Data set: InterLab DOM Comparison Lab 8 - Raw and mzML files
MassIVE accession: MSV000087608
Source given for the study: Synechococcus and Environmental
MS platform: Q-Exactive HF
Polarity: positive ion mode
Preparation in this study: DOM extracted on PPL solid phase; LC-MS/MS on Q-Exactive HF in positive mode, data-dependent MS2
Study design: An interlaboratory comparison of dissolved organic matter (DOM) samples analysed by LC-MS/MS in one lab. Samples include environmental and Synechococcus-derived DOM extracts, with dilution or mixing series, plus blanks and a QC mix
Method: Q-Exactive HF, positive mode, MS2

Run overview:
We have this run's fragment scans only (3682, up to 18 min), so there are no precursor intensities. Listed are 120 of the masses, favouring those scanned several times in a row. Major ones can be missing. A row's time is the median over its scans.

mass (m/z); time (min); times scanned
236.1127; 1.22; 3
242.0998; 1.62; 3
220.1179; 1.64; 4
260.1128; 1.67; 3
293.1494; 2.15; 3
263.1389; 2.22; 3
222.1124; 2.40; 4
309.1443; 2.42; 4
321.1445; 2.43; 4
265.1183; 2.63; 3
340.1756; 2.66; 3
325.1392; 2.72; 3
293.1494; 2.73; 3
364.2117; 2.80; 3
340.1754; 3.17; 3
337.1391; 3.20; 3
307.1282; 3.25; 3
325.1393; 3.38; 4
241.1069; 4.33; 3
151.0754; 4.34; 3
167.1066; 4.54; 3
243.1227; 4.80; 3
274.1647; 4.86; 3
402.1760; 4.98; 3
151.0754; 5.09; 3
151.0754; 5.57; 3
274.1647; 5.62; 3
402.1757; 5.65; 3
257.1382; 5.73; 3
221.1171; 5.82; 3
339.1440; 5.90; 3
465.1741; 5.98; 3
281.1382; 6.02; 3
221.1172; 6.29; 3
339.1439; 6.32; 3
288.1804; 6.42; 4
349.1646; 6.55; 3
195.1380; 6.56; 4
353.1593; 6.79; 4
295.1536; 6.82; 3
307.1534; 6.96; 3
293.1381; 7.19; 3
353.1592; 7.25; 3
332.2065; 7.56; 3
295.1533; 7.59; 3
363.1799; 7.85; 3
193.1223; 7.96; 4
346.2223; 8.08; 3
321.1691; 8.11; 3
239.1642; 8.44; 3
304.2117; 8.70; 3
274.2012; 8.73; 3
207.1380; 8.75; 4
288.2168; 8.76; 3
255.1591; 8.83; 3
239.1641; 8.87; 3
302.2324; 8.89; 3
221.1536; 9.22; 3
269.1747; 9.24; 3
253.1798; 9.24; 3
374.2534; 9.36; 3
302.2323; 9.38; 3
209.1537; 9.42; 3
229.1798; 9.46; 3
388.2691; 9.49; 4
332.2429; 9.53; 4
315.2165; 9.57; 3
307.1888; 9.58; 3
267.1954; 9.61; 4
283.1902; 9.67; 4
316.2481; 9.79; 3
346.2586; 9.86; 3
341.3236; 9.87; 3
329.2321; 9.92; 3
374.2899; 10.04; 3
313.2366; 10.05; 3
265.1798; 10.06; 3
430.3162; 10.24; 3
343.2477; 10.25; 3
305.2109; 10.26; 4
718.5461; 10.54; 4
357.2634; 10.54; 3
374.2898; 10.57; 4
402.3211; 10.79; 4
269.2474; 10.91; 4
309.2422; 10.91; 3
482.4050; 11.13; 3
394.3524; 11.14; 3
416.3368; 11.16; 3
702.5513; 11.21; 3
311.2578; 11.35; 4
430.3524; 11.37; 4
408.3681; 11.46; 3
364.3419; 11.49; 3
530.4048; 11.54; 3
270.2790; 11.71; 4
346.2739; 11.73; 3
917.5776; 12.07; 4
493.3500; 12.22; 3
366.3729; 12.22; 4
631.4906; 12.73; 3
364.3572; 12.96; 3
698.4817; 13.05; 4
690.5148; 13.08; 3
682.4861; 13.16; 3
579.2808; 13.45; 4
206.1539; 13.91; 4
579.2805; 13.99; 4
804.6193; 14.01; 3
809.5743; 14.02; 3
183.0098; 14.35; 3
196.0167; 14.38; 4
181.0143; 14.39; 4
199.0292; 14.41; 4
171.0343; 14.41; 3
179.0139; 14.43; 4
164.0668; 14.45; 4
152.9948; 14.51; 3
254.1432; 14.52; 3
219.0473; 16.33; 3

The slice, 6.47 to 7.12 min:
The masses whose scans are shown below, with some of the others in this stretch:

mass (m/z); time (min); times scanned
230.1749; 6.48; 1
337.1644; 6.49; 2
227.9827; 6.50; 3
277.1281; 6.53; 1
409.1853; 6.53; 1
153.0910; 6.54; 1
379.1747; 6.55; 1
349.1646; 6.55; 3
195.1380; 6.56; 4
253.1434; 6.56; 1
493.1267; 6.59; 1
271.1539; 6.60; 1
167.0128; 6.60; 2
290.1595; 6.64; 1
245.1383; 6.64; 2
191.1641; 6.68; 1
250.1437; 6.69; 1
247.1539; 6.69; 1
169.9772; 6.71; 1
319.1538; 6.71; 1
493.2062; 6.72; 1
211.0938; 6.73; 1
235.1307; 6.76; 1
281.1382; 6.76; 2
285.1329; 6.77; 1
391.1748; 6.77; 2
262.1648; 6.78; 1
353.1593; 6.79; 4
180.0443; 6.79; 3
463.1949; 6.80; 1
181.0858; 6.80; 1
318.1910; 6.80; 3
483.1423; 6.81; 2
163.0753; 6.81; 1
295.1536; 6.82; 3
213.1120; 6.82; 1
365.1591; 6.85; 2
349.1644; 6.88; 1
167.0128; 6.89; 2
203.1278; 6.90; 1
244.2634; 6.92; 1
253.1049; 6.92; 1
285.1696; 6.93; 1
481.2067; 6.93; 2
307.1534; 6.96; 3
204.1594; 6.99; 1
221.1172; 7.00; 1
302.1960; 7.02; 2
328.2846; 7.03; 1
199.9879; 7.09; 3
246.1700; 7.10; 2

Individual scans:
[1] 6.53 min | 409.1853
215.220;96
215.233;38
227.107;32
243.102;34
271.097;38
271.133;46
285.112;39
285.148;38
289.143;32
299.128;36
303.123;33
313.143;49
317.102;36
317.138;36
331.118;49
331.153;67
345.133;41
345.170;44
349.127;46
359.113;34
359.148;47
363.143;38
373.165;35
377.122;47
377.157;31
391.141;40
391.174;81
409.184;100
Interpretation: Likely formula C21H28O8 ([M+H]+, ion C21H29O8+).

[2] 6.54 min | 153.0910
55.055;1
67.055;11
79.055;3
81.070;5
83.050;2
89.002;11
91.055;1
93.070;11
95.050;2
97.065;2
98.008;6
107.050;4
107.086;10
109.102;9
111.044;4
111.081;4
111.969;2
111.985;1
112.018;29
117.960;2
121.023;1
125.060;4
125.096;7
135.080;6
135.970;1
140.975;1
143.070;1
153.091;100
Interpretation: Composition C9H13O2+; not identified further.
Fragment ions: 55.055 C4H7+ (loss of C5H6O2) | 67.055 C5H7+ (loss of C4H6O2) | 79.055 C6H7+ (loss of C3H6O2) | 81.070 C6H9+ (loss of C3H4O2) | 83.050 C5H7O+ (loss of C4H6O) | 91.055 C7H7+ (loss of C2H6O2) | 93.070 C7H9+ (loss of C2H4O2) | 95.050 C6H7O+ (loss of C3H6O) | 97.065 C6H9O+ (loss of C3H4O) | 107.050 C7H7O+ (loss of C2H6O) | 107.086 C8H11+ (loss of CH2O2) | 109.102 C8H13+ (loss of CO2) | 111.044 C6H7O2+ (loss of C3H6) | 111.081 C7H11O+ (loss of C2H2O) | 125.060 C7H9O2+ (loss of C2H4) | 125.096 C8H13O+ (loss of CO) | 135.080 C9H11O+ (loss of H2O) | 153.091 C9H13O2+ (precursor)

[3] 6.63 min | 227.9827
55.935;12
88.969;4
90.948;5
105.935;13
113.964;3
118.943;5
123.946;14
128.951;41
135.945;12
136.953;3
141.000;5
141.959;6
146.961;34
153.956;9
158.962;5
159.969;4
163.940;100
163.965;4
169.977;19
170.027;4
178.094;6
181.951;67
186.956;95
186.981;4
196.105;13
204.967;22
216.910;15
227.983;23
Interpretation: Reads as inorganic or metal-containing ion.

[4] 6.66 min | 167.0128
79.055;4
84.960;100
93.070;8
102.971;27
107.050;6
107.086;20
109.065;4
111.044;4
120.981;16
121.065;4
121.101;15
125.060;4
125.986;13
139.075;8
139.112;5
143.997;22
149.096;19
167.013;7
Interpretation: Reads as calcium adduct ion (CaC5H7N2O2+).

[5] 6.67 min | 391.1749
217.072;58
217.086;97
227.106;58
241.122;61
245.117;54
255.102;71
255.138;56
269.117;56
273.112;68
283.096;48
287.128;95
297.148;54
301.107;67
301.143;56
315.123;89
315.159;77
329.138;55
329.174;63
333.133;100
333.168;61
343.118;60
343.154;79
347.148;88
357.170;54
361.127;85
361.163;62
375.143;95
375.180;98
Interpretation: Composition C21H27O7+; not identified further.
Fragment ions: 217.072 C9H13O6+ | 217.086 C13H13O3+ | 227.106 C15H15O2+ | 241.122 C16H17O2+ | 245.117 C15H17O3+ | 255.102 C16H15O3+ | 255.138 C17H19O2+ | 273.112 C16H17O4+ | 287.128 C17H19O4+ | 301.107 C17H17O5+ (loss of C4H10O2) | 315.123 C18H19O5+ (loss of C3H8O2) | 329.138 C19H21O5+ (loss of C2H6O2) | 343.118 C19H19O6+ | 343.154 C20H23O5+ (loss of CH4O2)

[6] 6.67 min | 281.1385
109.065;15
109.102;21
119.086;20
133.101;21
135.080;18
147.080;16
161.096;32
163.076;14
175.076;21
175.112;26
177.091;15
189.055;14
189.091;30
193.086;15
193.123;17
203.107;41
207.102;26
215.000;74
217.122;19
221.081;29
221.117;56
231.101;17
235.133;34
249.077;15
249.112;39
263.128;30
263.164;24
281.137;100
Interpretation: Neutral losses: H2O to 263.128, CH4O to 249.112, CH2O2 to 235.133, C2H4O2 to 221.117. Low-mass fragments fit 161.096 C11H13O+, 147.080 C10H11O+, 135.080 C9H11O+, 133.101 C10H13+, 119.086 C9H11+, 109.102 C8H13+, 109.065 C7H9O+.

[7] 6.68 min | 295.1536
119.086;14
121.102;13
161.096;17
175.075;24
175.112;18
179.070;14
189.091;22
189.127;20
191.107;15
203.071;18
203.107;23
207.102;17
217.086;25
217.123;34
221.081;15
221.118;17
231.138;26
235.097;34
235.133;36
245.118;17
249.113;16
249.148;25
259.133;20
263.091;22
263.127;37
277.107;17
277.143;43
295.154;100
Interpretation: Likely formula C16H22O5 ([M+H]+, ion C16H23O5+).
Fragment ions: 119.086 C9H11+ | 121.102 C9H13+ | 161.096 C11H13O+ | 175.075 C11H11O2+ | 175.112 C12H15O+ | 179.070 C10H11O3+ | 189.091 C12H13O2+ | 189.127 C13H17O+ | 191.107 C12H15O2+ | 203.107 C13H15O2+ (loss of C3H8O3) | 207.102 C12H15O3+ (loss of C4H8O2) | 217.086 C13H13O3+ | 217.123 C14H17O2+ (loss of C2H6O3) | 221.081 C12H13O4+ (loss of C4H10O) | 221.118 C13H17O3+ (loss of C3H6O2) | 231.138 C15H19O2+ (loss of CH2O2 + H2O) | 235.097 C13H15O4+ (loss of C3H8O) | 235.133 C14H19O3+ (loss of C2H4O2) | 245.118 C15H17O3+ | 249.113 C14H17O4+ (loss of C2H6O) | 249.148 C15H21O3+ (loss of CH2O2) | 259.133 C16H19O3+ (loss of 2 H2O) | 277.143 C16H21O4+ (loss of H2O) | 295.154 C16H23O5+ (precursor)

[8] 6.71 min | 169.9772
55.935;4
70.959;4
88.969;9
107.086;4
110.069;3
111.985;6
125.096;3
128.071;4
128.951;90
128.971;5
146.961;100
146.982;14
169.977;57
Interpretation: Reads as inorganic or metal-containing ion.

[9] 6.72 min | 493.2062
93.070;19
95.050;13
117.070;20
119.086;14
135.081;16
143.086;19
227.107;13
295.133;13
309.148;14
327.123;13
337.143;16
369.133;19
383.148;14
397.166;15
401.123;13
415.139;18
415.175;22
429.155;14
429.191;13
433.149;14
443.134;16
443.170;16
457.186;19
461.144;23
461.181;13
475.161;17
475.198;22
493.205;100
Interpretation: Likely formula C25H32O10 ([M+H]+, ion C25H33O10+).
Fragment ions: 93.070 C7H9+ | 95.050 C6H7O+ | 117.070 C9H9+ | 119.086 C9H11+ | 135.081 C9H11O+ | 143.086 C11H11+ | 227.107 C15H15O2+ | 295.133 C19H19O3+ | 309.148 C20H21O3+ | 327.123 C19H19O5+ | 397.166 C23H25O6+ | 415.139 C22H23O8+ | 429.155 C23H25O8+ | 429.191 C24H29O7+ (loss of CH2O2 + H2O) | 433.149 C22H25O9+ (loss of C3H8O) | 443.170 C24H27O8+ | 457.186 C25H29O8+ (loss of 2 H2O) | 461.181 C24H29O9+ (loss of CH4O) | 475.198 C25H31O9+ (loss of H2O) | 493.205 C25H33O10+ (precursor)

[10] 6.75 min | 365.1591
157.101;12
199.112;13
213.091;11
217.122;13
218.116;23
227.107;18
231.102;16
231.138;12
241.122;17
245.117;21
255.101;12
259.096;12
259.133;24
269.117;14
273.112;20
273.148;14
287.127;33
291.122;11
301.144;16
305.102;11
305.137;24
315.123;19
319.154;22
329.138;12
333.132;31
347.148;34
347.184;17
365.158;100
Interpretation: Likely formula C19H24O7 ([M+H]+, ion C19H25O7+).
Fragment ions: 157.101 C12H13+ | 199.112 C14H15O+ | 213.091 C14H13O2+ | 217.122 C14H17O2+ | 227.107 C15H15O2+ | 231.102 C14H15O3+ | 231.138 C15H19O2+ | 241.122 C16H17O2+ | 245.117 C15H17O3+ | 259.096 C15H15O4+ | 259.133 C16H19O3+ | 269.117 C17H17O3+ | 273.112 C16H17O4+ (loss of C3H8O3) | 301.144 C18H21O4+ (loss of CH2O2 + H2O) | 305.102 C16H17O6+ (loss of C3H8O) | 315.123 C18H19O5+ | 329.138 C19H21O5+ (loss of 2 H2O) | 365.158 C19H25O7+ (precursor)

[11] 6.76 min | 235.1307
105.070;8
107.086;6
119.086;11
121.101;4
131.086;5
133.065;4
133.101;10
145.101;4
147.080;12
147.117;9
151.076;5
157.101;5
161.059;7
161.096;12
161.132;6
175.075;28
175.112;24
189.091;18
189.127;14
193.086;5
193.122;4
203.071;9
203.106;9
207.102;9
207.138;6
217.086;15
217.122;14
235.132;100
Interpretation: Likely formula C12H20O3 ([M+Na]+, ion C12H20NaO3+).
Fragment ions: 105.070 C8H9+ | 107.086 C8H11+ | 119.086 C9H11+ | 121.101 C9H13+ | 131.086 C10H11+ | 133.065 C9H9O+ | 133.101 C10H13+ | 145.101 C11H13+ | 147.080 C10H11O+ | 147.117 C11H15+ | 151.076 C9H11O2+ | 157.101 C12H13+ | 161.096 C11H13O+ | 161.132 C12H17+ | 175.112 C12H15O+ | 193.122 C12H17O2+ | 235.132 C12H20NaO3+ (precursor)

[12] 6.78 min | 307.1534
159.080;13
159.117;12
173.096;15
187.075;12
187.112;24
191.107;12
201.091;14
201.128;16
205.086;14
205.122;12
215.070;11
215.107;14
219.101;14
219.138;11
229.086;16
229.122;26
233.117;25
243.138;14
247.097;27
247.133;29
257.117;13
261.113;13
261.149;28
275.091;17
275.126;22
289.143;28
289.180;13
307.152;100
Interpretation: Neutral losses: H2O to 289.143, CH2O2 to 261.149, C2H4O2 to 247.133, CH2O2 + H2O to 243.138. Low-mass fragments fit 173.096 C12H13O+, 159.117 C12H15+, 159.080 C11H11O+.

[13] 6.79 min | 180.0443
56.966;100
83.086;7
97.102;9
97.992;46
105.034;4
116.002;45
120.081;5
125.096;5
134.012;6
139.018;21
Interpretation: Reads as calcium adduct ion (CaC6H10N3O+).

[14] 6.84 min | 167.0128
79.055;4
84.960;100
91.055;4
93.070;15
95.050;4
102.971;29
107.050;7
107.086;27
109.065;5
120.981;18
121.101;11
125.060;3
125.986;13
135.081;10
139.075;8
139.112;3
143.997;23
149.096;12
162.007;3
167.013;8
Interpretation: Reads as calcium adduct ion (CaC5H7N2O2+).

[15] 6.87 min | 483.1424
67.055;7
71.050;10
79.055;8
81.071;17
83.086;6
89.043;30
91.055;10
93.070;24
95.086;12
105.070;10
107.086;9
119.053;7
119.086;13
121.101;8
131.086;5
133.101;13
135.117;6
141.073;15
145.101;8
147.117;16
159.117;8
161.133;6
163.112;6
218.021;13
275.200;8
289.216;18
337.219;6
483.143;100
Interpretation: Low-mass fragments fit 163.112 C11H15O+, 161.133 C12H17+, 159.117 C12H15+, 147.117 C11H15+, 145.101 C11H13+, 135.117 C10H15+, 133.101 C10H13+, 131.086 C10H11+, 121.101 C9H13+, 119.086 C9H11+, 107.086 C8H11+, 105.070 C8H9+, 95.086 C7H11+, 93.070 C7H9+, 91.055 C7H7+, 83.086 C6H11+, 81.071 C6H9+, 79.055 C6H7+.

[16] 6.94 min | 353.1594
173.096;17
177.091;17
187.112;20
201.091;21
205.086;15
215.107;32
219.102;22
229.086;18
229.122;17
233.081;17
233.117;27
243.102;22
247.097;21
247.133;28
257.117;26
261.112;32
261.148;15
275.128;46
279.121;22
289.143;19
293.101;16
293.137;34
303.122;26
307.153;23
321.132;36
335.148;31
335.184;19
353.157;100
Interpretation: Neutral losses: CH2O2 + H2O to 289.143, C6H12O6 to 173.096. Low-mass fragments fit 173.096 C12H13O+.

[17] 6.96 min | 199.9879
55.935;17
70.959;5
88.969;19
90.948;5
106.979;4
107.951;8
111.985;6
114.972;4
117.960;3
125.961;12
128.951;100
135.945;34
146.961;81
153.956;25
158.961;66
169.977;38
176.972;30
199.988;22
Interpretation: Reads as inorganic or metal-containing ion.

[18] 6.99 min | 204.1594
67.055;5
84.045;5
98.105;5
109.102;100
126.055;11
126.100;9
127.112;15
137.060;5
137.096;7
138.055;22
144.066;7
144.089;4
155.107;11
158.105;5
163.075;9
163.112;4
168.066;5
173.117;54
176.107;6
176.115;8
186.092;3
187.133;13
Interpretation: Likely formula C10H18O3 ([M+NH4]+, ion C10H22NO3+).
Fragment ions: 67.055 C5H7+ | 109.102 C8H13+ | 127.112 C8H15O+ (loss of C2H7NO2) | 137.096 C9H13O+ | 155.107 C9H15O2+ | 173.117 C9H17O3+ (loss of CH5N) | 187.133 C10H19O3+ (loss of NH3)

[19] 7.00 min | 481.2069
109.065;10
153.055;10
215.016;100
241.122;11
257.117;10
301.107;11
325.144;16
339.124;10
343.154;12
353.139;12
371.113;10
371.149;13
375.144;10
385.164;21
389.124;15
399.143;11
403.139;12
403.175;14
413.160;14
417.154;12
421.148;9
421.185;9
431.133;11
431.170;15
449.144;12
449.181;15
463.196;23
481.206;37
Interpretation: Likely formula C24H32O10 ([M+H]+, ion C24H33O10+).
Fragment ions: 109.065 C7H9O+ | 153.055 C8H9O3+ | 241.122 C16H17O2+ | 257.117 C16H17O3+ | 301.107 C17H17O5+ | 343.154 C20H23O5+ | 353.139 C21H21O5+ | 371.149 C21H23O6+ | 375.144 C20H23O7+ | 385.164 C22H25O6+ | 403.139 C21H23O8+ | 403.175 C22H27O7+ (loss of C2H6O3) | 413.160 C23H25O7+ | 417.154 C22H25O8+ | 431.170 C23H27O8+ | 449.181 C23H29O9+ (loss of CH4O) | 463.196 C24H31O9+ (loss of H2O) | 481.206 C24H33O10+ (precursor)

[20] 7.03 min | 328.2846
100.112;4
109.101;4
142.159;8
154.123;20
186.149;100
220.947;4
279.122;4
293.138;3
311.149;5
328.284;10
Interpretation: Tentative composition C19H38NO3+.
Fragment ions: 142.159 C9H20N+ | 154.123 C9H16NO+ | 186.149 C10H20NO2+ | 328.284 C19H38NO3+ (precursor)

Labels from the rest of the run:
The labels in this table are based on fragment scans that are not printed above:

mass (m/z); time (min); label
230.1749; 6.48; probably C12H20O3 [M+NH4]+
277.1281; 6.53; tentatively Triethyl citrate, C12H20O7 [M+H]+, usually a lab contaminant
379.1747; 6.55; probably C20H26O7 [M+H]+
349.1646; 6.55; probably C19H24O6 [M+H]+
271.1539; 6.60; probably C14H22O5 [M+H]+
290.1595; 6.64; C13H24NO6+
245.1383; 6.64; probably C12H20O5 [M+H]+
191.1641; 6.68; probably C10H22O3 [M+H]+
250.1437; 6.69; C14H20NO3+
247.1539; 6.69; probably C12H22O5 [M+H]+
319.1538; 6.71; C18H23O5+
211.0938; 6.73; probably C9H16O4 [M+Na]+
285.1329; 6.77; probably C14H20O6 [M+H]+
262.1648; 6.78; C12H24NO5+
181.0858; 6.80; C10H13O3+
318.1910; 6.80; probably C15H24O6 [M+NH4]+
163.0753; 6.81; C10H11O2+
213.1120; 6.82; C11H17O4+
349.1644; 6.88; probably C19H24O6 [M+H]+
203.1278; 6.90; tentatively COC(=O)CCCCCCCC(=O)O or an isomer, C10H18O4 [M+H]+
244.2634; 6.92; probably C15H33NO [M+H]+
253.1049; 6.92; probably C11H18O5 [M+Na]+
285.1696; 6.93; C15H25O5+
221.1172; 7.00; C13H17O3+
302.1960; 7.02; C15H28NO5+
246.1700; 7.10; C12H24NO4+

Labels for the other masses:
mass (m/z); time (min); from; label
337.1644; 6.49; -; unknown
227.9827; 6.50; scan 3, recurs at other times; probably an inorganic or metal-containing ion (perhaps background, or a peak's tail)
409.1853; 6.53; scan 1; probably C21H28O8 [M+H]+
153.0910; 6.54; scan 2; C9H13O2+
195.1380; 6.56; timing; probably [M+H-H2O]+ of the molecule that gives 230.1749 (C12H20O3)
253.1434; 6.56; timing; probably [M+H-H2O]+ of the molecule that gives 271.1539 (C14H22O5)
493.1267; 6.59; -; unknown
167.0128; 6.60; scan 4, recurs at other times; probably a calcium adduct ion (perhaps background, or a peak's tail)
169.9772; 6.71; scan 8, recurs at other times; probably an inorganic or metal-containing ion (perhaps background, or a peak's tail)
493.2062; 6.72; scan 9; probably C25H32O10 [M+H]+
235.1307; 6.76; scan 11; probably C12H20O3 [M+Na]+
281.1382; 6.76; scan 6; unknown
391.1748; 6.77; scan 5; C21H27O7+
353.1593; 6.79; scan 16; unknown
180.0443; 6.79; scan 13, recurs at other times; probably a calcium adduct ion (perhaps background, or a peak's tail)
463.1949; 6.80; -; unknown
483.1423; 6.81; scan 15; unknown
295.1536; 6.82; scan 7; probably C16H22O5 [M+H]+
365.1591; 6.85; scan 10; probably C19H24O7 [M+H]+
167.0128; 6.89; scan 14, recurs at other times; probably a calcium adduct ion (perhaps background, or a peak's tail)
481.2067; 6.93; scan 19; probably C24H32O10 [M+H]+
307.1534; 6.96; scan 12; unknown
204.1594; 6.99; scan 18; probably C10H18O3 [M+NH4]+
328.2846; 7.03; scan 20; tentatively C19H38NO3+
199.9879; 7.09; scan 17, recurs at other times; probably an inorganic or metal-containing ion (perhaps background, or a peak's tail)

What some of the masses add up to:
- At 6.48 min, 2 masses probably come from one molecule, C12H20O3: 230.1749 [M+NH4]+ and 195.1380 [M+H-H2O]+.
- At 6.60 min, 2 masses probably come from one molecule, C14H22O5: 271.1539 [M+H]+ and 253.1434 [M+H-H2O]+.